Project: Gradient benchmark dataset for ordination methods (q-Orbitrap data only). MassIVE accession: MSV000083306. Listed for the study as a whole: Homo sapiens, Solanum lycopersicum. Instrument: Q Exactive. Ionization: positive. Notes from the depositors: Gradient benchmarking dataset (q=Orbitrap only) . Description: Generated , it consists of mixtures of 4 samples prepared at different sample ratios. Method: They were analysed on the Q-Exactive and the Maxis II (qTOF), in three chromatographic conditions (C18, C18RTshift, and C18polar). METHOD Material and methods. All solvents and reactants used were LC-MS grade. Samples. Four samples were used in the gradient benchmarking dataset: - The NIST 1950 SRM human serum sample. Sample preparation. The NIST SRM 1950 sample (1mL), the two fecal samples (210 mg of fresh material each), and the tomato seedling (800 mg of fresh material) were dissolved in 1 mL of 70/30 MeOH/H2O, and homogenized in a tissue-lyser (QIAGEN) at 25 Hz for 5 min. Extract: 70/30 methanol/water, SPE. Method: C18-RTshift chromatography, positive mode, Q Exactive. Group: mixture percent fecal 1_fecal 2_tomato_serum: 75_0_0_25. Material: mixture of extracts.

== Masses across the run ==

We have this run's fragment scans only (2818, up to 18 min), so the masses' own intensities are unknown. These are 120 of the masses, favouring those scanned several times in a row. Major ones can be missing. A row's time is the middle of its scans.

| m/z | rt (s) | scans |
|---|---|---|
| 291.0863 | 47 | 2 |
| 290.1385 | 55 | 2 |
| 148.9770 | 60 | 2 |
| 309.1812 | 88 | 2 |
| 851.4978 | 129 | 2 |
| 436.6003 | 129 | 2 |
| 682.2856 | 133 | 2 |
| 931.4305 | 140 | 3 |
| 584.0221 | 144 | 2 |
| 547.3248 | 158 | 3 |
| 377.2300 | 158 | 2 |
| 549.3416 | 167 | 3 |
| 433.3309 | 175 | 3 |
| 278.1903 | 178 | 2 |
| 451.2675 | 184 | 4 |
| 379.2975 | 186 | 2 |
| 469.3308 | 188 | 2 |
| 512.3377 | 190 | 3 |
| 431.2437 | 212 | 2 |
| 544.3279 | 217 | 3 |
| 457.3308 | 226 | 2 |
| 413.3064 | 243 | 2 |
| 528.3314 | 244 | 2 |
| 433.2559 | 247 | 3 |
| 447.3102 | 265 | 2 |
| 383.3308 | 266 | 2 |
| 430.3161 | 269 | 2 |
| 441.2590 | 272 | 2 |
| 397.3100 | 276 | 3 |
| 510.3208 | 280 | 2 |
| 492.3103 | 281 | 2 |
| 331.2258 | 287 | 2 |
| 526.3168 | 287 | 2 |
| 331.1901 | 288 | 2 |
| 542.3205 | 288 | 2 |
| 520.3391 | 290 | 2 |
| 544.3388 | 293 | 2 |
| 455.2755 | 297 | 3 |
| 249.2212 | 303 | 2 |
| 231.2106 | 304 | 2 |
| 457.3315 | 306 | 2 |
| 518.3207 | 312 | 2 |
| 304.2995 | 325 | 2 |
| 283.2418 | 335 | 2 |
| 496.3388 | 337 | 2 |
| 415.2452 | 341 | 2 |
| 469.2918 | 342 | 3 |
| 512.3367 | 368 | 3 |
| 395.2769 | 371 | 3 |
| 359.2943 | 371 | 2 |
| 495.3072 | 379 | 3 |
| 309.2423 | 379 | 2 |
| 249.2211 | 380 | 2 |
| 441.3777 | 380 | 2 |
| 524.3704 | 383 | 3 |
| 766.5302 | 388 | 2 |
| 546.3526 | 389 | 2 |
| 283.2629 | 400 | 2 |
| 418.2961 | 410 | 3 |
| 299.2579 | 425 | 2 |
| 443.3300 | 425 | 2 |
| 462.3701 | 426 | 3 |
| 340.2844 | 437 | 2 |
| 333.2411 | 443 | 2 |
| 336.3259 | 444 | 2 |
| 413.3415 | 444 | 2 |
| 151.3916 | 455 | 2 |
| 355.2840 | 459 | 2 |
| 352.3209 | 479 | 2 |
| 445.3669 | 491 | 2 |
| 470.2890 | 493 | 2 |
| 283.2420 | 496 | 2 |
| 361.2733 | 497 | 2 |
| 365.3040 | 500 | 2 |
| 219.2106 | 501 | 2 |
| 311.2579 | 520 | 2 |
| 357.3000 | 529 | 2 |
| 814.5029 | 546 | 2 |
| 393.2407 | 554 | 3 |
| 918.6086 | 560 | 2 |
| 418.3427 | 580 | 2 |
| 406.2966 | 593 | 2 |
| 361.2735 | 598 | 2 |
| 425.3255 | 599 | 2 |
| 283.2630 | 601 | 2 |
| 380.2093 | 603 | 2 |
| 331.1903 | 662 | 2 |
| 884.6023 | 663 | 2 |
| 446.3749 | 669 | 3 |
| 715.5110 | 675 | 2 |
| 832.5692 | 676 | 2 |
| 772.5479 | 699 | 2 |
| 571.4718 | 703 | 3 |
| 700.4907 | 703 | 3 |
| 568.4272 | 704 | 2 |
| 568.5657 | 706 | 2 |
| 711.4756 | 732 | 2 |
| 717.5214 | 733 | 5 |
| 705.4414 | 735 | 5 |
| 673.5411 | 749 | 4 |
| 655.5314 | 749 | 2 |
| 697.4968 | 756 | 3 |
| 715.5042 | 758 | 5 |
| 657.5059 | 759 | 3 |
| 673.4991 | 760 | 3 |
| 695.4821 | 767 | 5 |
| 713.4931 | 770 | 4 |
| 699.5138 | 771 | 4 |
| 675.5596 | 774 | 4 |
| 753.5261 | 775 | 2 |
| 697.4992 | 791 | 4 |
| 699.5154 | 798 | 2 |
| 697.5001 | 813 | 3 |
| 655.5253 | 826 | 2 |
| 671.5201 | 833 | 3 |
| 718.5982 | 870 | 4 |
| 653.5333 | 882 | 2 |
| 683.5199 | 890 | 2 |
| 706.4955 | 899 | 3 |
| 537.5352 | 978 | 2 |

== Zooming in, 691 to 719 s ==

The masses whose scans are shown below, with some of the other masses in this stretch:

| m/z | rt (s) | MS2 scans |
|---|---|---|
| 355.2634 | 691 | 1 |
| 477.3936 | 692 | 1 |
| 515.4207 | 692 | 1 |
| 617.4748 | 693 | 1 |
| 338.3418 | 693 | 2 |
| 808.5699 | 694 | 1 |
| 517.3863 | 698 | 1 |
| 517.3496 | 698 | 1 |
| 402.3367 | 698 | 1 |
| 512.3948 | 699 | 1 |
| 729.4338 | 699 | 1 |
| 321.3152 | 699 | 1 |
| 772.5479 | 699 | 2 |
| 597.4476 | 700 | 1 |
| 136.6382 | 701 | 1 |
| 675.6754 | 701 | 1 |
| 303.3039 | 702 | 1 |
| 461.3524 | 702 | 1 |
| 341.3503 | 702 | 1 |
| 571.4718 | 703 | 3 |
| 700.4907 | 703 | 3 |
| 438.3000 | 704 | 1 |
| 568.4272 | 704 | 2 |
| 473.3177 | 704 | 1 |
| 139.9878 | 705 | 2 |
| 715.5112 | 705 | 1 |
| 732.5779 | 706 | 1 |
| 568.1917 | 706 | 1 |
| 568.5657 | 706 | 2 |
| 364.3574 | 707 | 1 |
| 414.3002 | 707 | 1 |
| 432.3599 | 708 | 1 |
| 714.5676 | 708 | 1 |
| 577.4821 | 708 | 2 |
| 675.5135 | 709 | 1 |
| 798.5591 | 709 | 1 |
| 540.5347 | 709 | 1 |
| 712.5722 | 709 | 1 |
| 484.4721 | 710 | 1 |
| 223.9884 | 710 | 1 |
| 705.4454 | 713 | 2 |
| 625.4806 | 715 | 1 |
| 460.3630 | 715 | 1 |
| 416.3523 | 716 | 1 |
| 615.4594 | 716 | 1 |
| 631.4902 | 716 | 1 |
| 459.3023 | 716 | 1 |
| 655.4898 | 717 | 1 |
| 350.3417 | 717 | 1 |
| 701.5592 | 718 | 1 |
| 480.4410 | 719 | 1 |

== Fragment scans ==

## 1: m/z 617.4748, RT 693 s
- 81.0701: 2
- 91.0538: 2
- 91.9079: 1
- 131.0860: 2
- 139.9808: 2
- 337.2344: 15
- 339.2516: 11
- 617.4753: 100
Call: Ion formula probably C36H66NaO6+.
Assigned peaks:
  m/z 81.0701 C6H9+
  m/z 91.0538 C7H7+
  m/z 131.0860 C10H11+
  m/z 337.2344 C18H34NaO4+
  m/z 339.2516 C20H35O4+
  m/z 617.4753 precursor

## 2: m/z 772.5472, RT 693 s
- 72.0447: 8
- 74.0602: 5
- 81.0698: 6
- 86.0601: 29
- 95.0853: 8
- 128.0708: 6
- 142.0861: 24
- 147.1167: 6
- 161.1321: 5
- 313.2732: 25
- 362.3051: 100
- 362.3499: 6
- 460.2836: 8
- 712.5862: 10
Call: Small ions: 147.1167 C11H15+, 142.0861 C7H12NO2+, 128.0708 C6H10NO2+, 95.0853 C7H11+, 86.0601 C4H8NO+, 81.0698 C6H9+, 74.0602 C3H8NO+, 72.0447 C3H6NO+.

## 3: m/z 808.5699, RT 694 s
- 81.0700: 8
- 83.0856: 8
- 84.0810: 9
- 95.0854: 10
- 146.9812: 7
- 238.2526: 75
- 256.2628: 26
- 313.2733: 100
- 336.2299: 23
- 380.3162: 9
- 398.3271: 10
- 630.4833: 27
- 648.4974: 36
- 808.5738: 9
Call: Small ions: 95.0854 C7H11+, 84.0810 C5H10N+, 83.0856 C6H11+, 81.0700 C6H9+.

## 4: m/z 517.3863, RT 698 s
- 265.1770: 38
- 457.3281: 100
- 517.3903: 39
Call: Likely formula C30H54O5 ([M+Na]+, ion C30H54NaO5+). A better scan would help confirm this.
Assigned peaks:
  m/z 265.1770 C14H26NaO3+
  m/z 457.3281 C27H46NaO4+ (loss of C3H8O)
  m/z 517.3903 precursor

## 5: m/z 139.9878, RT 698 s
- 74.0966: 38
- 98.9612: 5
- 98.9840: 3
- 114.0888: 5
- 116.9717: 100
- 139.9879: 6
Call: Reads as inorganic or metal-containing ion. A better scan would help confirm this.

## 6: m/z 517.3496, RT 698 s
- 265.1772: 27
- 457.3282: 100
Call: Likely formula C29H50O6 ([M+Na]+, ion C29H50NaO6+). Another ion of the same compound would help confirm this.
Assigned peaks:
  m/z 265.1772 C14H26NaO3+
  m/z 457.3282 C27H46NaO4+ (loss of C2H4O2)

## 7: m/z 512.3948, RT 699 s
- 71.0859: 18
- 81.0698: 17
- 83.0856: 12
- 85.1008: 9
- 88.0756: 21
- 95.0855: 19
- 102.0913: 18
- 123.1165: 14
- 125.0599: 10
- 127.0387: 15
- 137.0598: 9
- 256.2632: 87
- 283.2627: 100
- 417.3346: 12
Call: Elutes with scan 6, and the two masses fit one molecule, C29H50O6, as [M+Na]+ there and [M+NH4]+ here. The ion is then C29H54NO6+.
Assigned peaks:
  m/z 71.0859 C5H11+
  m/z 81.0698 C6H9+
  m/z 83.0856 C6H11+
  m/z 85.1008 C6H13+
  m/z 95.0855 C7H11+
  m/z 125.0599 C7H9O2+
  m/z 127.0387 C6H7O3+
  m/z 137.0598 C8H9O2+
  m/z 256.2632 C16H34NO+
  m/z 283.2627 C18H35O2+
  m/z 417.3346 C27H45O3+

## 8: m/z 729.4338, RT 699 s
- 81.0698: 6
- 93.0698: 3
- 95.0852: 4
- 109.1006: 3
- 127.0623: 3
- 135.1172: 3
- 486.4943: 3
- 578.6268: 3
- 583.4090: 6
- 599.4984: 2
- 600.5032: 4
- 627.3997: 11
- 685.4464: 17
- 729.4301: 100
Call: Small ions: 109.1006 C8H13+, 95.0852 C7H11+, 93.0698 C7H9+, 81.0698 C6H9+.

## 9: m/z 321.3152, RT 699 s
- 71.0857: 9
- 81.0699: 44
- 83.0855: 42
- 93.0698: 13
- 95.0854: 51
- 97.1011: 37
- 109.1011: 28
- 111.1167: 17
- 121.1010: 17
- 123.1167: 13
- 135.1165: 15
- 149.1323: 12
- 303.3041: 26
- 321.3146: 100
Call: Composition C22H41O+; not identified further. Likely class: Fatty Acyls.
Assigned peaks:
  m/z 71.0857 C5H11+
  m/z 81.0699 C6H9+
  m/z 83.0855 C6H11+
  m/z 93.0698 C7H9+
  m/z 95.0854 C7H11+
  m/z 97.1011 C7H13+
  m/z 109.1011 C8H13+
  m/z 111.1167 C8H15+
  m/z 149.1323 C11H17+
  m/z 303.3041 C22H39+ (loss of H2O)
  m/z 321.3146 precursor

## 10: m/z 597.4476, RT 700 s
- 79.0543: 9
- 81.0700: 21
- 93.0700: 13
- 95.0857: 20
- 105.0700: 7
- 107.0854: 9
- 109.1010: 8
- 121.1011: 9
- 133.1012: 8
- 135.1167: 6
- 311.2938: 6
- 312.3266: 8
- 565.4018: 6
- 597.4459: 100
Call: Candidate ion formulas, none certain: C33H61N2O7+ 0.60. Assuming C33H61N2O7+: assigned product ions: 312.3266 C20H42NO+, 311.2938 C20H39O2+, 109.1010 C8H13+, 107.0854 C8H11+, 105.0700 C8H9+, 95.0857 C7H11+, 93.0700 C7H9+, 81.0700 C6H9+, 79.0543 C6H7+.

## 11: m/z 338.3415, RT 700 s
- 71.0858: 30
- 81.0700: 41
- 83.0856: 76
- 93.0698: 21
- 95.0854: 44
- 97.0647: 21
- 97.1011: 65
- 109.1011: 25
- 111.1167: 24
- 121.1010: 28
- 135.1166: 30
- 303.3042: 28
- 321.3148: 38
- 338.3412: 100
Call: Composition C22H44NO+; not identified further. Likely class: Fatty Acyls.
Assigned peaks:
  m/z 71.0858 C5H11+
  m/z 81.0700 C6H9+
  m/z 83.0856 C6H11+
  m/z 93.0698 C7H9+
  m/z 95.0854 C7H11+
  m/z 97.0647 C6H9O+
  m/z 97.1011 C7H13+
  m/z 109.1011 C8H13+
  m/z 111.1167 C8H15+
  m/z 303.3042 C22H39+ (loss of H2O + NH3)
  m/z 321.3148 C22H41O+ (loss of NH3)
  m/z 338.3412 precursor

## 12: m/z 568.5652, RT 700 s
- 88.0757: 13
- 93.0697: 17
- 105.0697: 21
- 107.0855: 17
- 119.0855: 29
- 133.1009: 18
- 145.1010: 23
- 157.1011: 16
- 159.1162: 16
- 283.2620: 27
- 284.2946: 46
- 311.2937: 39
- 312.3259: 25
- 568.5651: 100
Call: Candidate ion formulas, none certain: C36H74NO3+ 0.83. If right, neutral C36H73NO3, [M+H]+. Assuming C36H74NO3+: assigned product ions: 312.3259 C20H42NO+, 311.2937 C20H39O2+, 284.2946 C18H38NO+, 283.2620 C18H35O2+, 159.1162 C12H15+, 145.1010 C11H13+, 119.0855 C9H11+, 107.0855 C8H11+, 105.0697 C8H9+, 93.0697 C7H9+, 88.0757 C4H10NO+.

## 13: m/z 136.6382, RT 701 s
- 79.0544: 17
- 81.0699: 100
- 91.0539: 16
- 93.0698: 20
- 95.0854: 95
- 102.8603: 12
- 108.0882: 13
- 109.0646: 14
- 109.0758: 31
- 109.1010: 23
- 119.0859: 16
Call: Not annotated.

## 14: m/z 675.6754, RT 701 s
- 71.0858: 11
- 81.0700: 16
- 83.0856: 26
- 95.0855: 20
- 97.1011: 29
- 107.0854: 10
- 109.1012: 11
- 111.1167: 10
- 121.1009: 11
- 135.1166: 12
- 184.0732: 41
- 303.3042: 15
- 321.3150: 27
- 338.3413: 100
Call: Possibly a dimer of the ion at 338.3413. Small ions: 111.1167 C8H15+, 109.1012 C8H13+, 107.0854 C8H11+, 97.1011 C7H13+, 95.0855 C7H11+, 83.0856 C6H11+, 81.0700 C6H9+, 71.0858 C5H11+.

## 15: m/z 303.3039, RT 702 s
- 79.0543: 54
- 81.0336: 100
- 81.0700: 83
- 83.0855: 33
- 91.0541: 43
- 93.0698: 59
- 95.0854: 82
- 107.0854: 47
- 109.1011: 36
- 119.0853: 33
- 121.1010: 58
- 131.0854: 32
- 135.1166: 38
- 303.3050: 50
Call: Composition C22H39+; not identified further. Possibly formed in the source.
Assigned peaks:
  m/z 79.0543 C6H7+
  m/z 81.0700 C6H9+
  m/z 83.0855 C6H11+
  m/z 91.0541 C7H7+
  m/z 93.0698 C7H9+
  m/z 95.0854 C7H11+
  m/z 107.0854 C8H11+
  m/z 109.1011 C8H13+
  m/z 119.0853 C9H11+
  m/z 303.3050 precursor

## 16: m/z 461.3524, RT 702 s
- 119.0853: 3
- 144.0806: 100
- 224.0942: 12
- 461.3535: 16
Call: Ion formula probably C31H45N2O+.
Assigned peaks:
  m/z 144.0806 C10H10N+
  m/z 224.0942 C14H12N2O+•
  m/z 461.3535 precursor

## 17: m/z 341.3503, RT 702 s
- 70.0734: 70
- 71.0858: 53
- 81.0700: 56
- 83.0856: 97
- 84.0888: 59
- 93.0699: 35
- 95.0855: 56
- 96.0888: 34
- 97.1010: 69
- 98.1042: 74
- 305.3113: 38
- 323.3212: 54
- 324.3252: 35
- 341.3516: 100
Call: Small ions: 97.1010 C7H13+, 95.0855 C7H11+, 93.0699 C7H9+, 83.0856 C6H11+, 81.0700 C6H9+, 71.0858 C5H11+.

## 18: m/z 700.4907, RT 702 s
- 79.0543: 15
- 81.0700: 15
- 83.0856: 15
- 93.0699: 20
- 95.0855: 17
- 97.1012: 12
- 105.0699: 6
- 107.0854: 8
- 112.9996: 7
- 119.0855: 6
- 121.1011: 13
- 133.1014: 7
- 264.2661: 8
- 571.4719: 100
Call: Likely formula C38H67O8P ([M+NH4]+, ion C38H71NO8P+).
Assigned peaks:
  m/z 79.0543 C6H7+
  m/z 81.0700 C6H9+
  m/z 83.0856 C6H11+
  m/z 93.0699 C7H9+
  m/z 95.0855 C7H11+
  m/z 97.1012 C7H13+
  m/z 105.0699 C8H9+
  m/z 107.0854 C8H11+
  m/z 112.9996 CH6O4P+
  m/z 119.0855 C9H11+
  m/z 571.4719 C37H63O4+

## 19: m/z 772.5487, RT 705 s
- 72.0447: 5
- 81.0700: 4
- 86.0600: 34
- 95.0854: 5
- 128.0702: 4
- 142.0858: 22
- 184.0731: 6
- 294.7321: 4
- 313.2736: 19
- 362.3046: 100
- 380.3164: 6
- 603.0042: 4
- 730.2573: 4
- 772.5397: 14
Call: Small ions: 142.0858 C7H12NO2+, 95.0854 C7H11+, 86.0600 C4H8NO+.

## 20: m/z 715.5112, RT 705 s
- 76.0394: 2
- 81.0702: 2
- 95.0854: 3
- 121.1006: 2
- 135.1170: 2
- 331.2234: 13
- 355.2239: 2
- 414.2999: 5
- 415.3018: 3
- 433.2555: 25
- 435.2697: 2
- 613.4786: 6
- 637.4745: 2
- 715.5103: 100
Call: Small ions: 95.0854 C7H11+, 81.0702 C6H9+, 76.0394 C2H6NO2+.

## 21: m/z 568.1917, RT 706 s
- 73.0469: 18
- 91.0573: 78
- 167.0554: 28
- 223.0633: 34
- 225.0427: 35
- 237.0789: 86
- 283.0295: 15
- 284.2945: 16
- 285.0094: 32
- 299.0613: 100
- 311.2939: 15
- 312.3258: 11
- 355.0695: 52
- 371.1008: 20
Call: Reads as siloxane background ion.

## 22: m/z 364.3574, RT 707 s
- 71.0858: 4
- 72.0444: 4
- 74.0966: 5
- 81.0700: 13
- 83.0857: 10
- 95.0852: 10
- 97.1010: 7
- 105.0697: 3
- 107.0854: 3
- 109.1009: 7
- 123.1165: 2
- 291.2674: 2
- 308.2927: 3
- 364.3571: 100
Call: Likely the lipid FA 20:2 amide of isobutylamine (C24H45NO, [M+H]+).
Assigned peaks:
  m/z 71.0858 C5H11+
  m/z 72.0444 C3H6NO+
  m/z 74.0966 C4H12N+
  m/z 81.0700 C6H9+
  m/z 83.0857 C6H11+
  m/z 95.0852 C7H11+
  m/z 97.1010 C7H13+
  m/z 105.0697 C8H9+
  m/z 107.0854 C8H11+
  m/z 109.1009 C8H13+
  m/z 291.2674 C20H35O+ (loss of C4H11N)
  m/z 364.3571 precursor

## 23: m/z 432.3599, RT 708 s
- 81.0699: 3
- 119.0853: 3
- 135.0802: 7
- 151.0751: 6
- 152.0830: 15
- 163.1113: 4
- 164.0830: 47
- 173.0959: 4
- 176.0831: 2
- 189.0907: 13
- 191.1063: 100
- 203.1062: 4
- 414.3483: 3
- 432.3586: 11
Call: Candidate ion formulas, none certain: C24H51NO3P+ 0.23. Small ions: 135.0802 C9H11O+.

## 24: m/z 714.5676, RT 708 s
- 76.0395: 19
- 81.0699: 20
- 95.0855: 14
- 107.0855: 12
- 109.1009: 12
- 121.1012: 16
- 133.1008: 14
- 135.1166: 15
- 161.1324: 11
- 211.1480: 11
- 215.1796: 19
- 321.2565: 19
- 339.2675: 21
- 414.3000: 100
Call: Likely formula C44H75NO6 ([M+H]+, ion C44H76NO6+). Likely class: Steroids and steroid derivatives.
Possible structures for C44H75NO6 [M+H]+ (probability):
  CCCCCCCCC=CCCCCCCCC(=O)OC1CCC2(C)C(CCC3C2CC(O)C2(C)C(C(C)CCC(=O)NCC(=O)O)CCC32)C1 (in silico), p=0.12
  CCCCCCCCC=CCCCCCCCC(=O)OC1CC2CC(O)CCC2(C)C2CCC3(C)C(C(C)CCC(=O)NCC(=O)O)CCC3C12 (in silico), p=0.04
  not listed, p=0.84
Assigned peaks:
  m/z 76.0395 C2H6NO2+
  m/z 81.0699 C6H9+
  m/z 95.0855 C7H11+
  m/z 107.0855 C8H11+
  m/z 109.1009 C8H13+
  m/z 161.1324 C12H17+
  m/z 211.1480 C16H19+
  m/z 215.1796 C16H23+
  m/z 321.2565 C24H33+
  m/z 339.2675 C24H35O+
  m/z 414.3000 C26H40NO3+

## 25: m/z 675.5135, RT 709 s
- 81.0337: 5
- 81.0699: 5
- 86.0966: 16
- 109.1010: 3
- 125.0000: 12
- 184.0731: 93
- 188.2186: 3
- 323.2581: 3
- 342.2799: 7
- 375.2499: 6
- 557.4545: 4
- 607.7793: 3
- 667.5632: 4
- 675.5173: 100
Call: Small ions: 86.0966 C5H12N+, 81.0699 C6H9+, 81.0337 C5H5O+.

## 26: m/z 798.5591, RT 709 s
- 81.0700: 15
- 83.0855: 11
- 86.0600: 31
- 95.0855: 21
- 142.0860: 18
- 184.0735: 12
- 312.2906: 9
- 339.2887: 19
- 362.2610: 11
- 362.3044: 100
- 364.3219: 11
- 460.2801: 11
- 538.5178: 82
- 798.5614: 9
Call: Small ions: 142.0860 C7H12NO2+, 95.0855 C7H11+, 86.0600 C4H8NO+, 83.0855 C6H11+, 81.0700 C6H9+.

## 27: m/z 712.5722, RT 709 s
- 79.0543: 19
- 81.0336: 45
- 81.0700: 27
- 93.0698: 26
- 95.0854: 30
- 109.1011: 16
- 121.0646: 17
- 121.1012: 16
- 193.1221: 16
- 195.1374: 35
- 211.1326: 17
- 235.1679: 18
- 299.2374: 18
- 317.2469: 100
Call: Ion formula probably C41H78NO8+.
Assigned peaks:
  m/z 79.0543 C6H7+
  m/z 81.0336 C5H5O+
  m/z 81.0700 C6H9+
  m/z 93.0698 C7H9+
  m/z 95.0854 C7H11+
  m/z 109.1011 C8H13+
  m/z 121.0646 C8H9O+
  m/z 193.1221 C12H17O2+
  m/z 195.1374 C12H19O2+
  m/z 211.1326 C12H19O3+
  m/z 299.2374 C21H31O+
  m/z 317.2469 C21H33O2+

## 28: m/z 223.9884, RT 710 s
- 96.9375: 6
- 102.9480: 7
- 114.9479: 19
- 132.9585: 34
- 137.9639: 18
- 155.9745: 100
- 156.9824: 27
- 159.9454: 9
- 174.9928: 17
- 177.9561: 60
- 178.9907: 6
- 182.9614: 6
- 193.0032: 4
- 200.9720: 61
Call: Reads as inorganic or metal-containing ion.

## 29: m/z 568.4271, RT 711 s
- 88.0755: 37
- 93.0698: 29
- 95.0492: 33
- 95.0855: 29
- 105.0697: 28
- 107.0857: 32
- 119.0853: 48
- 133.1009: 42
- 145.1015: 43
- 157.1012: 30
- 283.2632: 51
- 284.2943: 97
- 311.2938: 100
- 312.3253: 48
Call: Candidate ion formulas, none certain: C36H59NO2P+ 0.24. Small ions: 157.1012 C12H13+, 145.1015 C11H13+, 119.0853 C9H11+, 107.0857 C8H11+, 105.0697 C8H9+, 95.0855 C7H11+, 95.0492 C6H7O+, 93.0698 C7H9+, 88.0755 C4H10NO+.

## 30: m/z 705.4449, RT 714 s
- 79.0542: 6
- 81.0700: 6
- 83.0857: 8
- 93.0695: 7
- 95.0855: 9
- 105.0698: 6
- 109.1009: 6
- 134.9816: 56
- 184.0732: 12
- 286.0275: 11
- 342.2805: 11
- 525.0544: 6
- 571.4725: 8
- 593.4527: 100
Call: Likely formula C38H67O8P ([M+Na]+, ion C38H67NaO8P+). Likely class: Glycerophospholipids.
Possible structures for C38H67O8P [M+Na]+ (probability):
  CCC=CCC=CCC=CCCCCCCCC(=O)OC(COC(=O)CCCCCCCC=CCCCCCC)COP(=O)(O)OC, p=0.23
  CCC=CCC=CCC=CCC=CCCC(=O)OC(COC(=O)CCCCCCCCCCCCCCCCC)COP(=O)(O)OC, p=0.15
  CCC=CCC=CCC=CCCCCCCCCCC(=O)OC(COC(=O)CCCCCCCC=CCCCC)COP(=O)(O)OC, p=0.10
  CCCCC=CCC=CCCCCCCCC(=O)OCC(COP(=O)(O)OC)OC(=O)CCCCCCCC=CCC=CCCCC, p=0.05
  not listed, p=0.47
Assigned peaks:
  m/z 79.0542 C6H7+
  m/z 81.0700 C6H9+
  m/z 83.0857 C6H11+
  m/z 93.0695 C7H9+
  m/z 95.0855 C7H11+
  m/z 105.0698 C8H9+
  m/z 109.1009 C8H13+
  m/z 134.9816 CH5NaO4P+
  m/z 571.4725 C37H63O4+

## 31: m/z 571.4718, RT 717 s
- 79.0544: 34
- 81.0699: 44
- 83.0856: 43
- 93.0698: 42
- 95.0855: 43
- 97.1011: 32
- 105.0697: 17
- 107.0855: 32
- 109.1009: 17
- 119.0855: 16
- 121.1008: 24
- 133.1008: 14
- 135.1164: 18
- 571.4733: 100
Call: Composition C37H63O4+; not identified further. Likely class: Glycerolipids.
Assigned peaks:
  m/z 79.0544 C6H7+
  m/z 81.0699 C6H9+
  m/z 83.0856 C6H11+
  m/z 93.0698 C7H9+
  m/z 95.0855 C7H11+
  m/z 97.1011 C7H13+
  m/z 105.0697 C8H9+
  m/z 107.0855 C8H11+
  m/z 109.1009 C8H13+
  m/z 119.0855 C9H11+
  m/z 571.4733 precursor

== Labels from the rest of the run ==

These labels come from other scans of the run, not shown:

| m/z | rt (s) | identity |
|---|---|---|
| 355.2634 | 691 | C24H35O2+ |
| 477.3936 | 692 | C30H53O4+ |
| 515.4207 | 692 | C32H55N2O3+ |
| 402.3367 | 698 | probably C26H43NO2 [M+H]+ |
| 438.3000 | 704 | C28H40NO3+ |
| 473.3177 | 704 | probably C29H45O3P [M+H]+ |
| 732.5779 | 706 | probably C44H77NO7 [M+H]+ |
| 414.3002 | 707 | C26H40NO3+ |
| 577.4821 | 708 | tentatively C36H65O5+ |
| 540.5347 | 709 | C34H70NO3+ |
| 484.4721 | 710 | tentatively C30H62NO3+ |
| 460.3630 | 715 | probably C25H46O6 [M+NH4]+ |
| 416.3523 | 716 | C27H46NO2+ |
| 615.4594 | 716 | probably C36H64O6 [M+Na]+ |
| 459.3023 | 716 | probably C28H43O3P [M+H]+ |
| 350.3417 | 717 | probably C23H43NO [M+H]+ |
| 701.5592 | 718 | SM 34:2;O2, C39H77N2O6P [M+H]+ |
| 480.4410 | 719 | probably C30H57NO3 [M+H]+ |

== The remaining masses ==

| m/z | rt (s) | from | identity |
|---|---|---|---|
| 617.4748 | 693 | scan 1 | tentatively C36H66NaO6+ |
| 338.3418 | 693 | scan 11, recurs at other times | C22H44NO+ (perhaps background, or a peak's tail) |
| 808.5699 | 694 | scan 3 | unknown |
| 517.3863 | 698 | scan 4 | probably C30H54O5 [M+Na]+ |
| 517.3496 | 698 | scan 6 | probably C29H50O6 [M+Na]+ |
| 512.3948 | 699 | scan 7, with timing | probably [M+NH4]+ of the molecule that gives 517.3496 (C29H50O6) |
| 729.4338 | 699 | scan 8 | unknown |
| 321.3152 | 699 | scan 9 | C22H41O+ |
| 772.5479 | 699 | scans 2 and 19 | unknown |
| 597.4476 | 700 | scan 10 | unknown |
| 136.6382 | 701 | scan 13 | unknown |
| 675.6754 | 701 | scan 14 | unknown |
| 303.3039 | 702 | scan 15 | probably C22H39+ |
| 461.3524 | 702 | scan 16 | tentatively C31H45N2O+ |
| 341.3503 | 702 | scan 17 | unknown |
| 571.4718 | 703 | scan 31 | C37H63O4+ |
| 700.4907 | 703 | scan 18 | probably C38H67O8P [M+NH4]+ |
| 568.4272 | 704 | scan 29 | unknown |
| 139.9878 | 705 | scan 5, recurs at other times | probably an inorganic or metal-containing ion (perhaps background, or a peak's tail) |
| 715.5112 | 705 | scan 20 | unknown |
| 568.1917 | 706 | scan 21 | probably a siloxane background ion |
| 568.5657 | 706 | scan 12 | unknown |
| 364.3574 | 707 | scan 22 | likely FA 20:2 amide of isobutylamine, C24H45NO [M+H]+ |
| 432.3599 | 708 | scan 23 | unknown |
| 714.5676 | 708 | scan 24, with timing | probably [M+H-H2O]+ of the molecule that gives 732.5779 (C44H77NO7) |
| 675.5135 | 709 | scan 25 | unknown |
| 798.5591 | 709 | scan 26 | unknown |
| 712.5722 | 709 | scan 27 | tentatively C41H78NO8+ |
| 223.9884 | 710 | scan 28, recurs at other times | probably an inorganic or metal-containing ion (perhaps background, or a peak's tail) |
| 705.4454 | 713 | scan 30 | probably C38H67O8P [M+Na]+ |
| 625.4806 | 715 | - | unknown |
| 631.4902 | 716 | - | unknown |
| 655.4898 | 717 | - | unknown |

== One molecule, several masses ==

- At 698 s, 2 masses probably come from one molecule, C29H50O6: 517.3496 [M+Na]+ and 512.3948 [M+NH4]+.
- At 706 s, 2 masses probably come from one molecule, C44H77NO7: 732.5779 [M+H]+ and 714.5676 [M+H-H2O]+.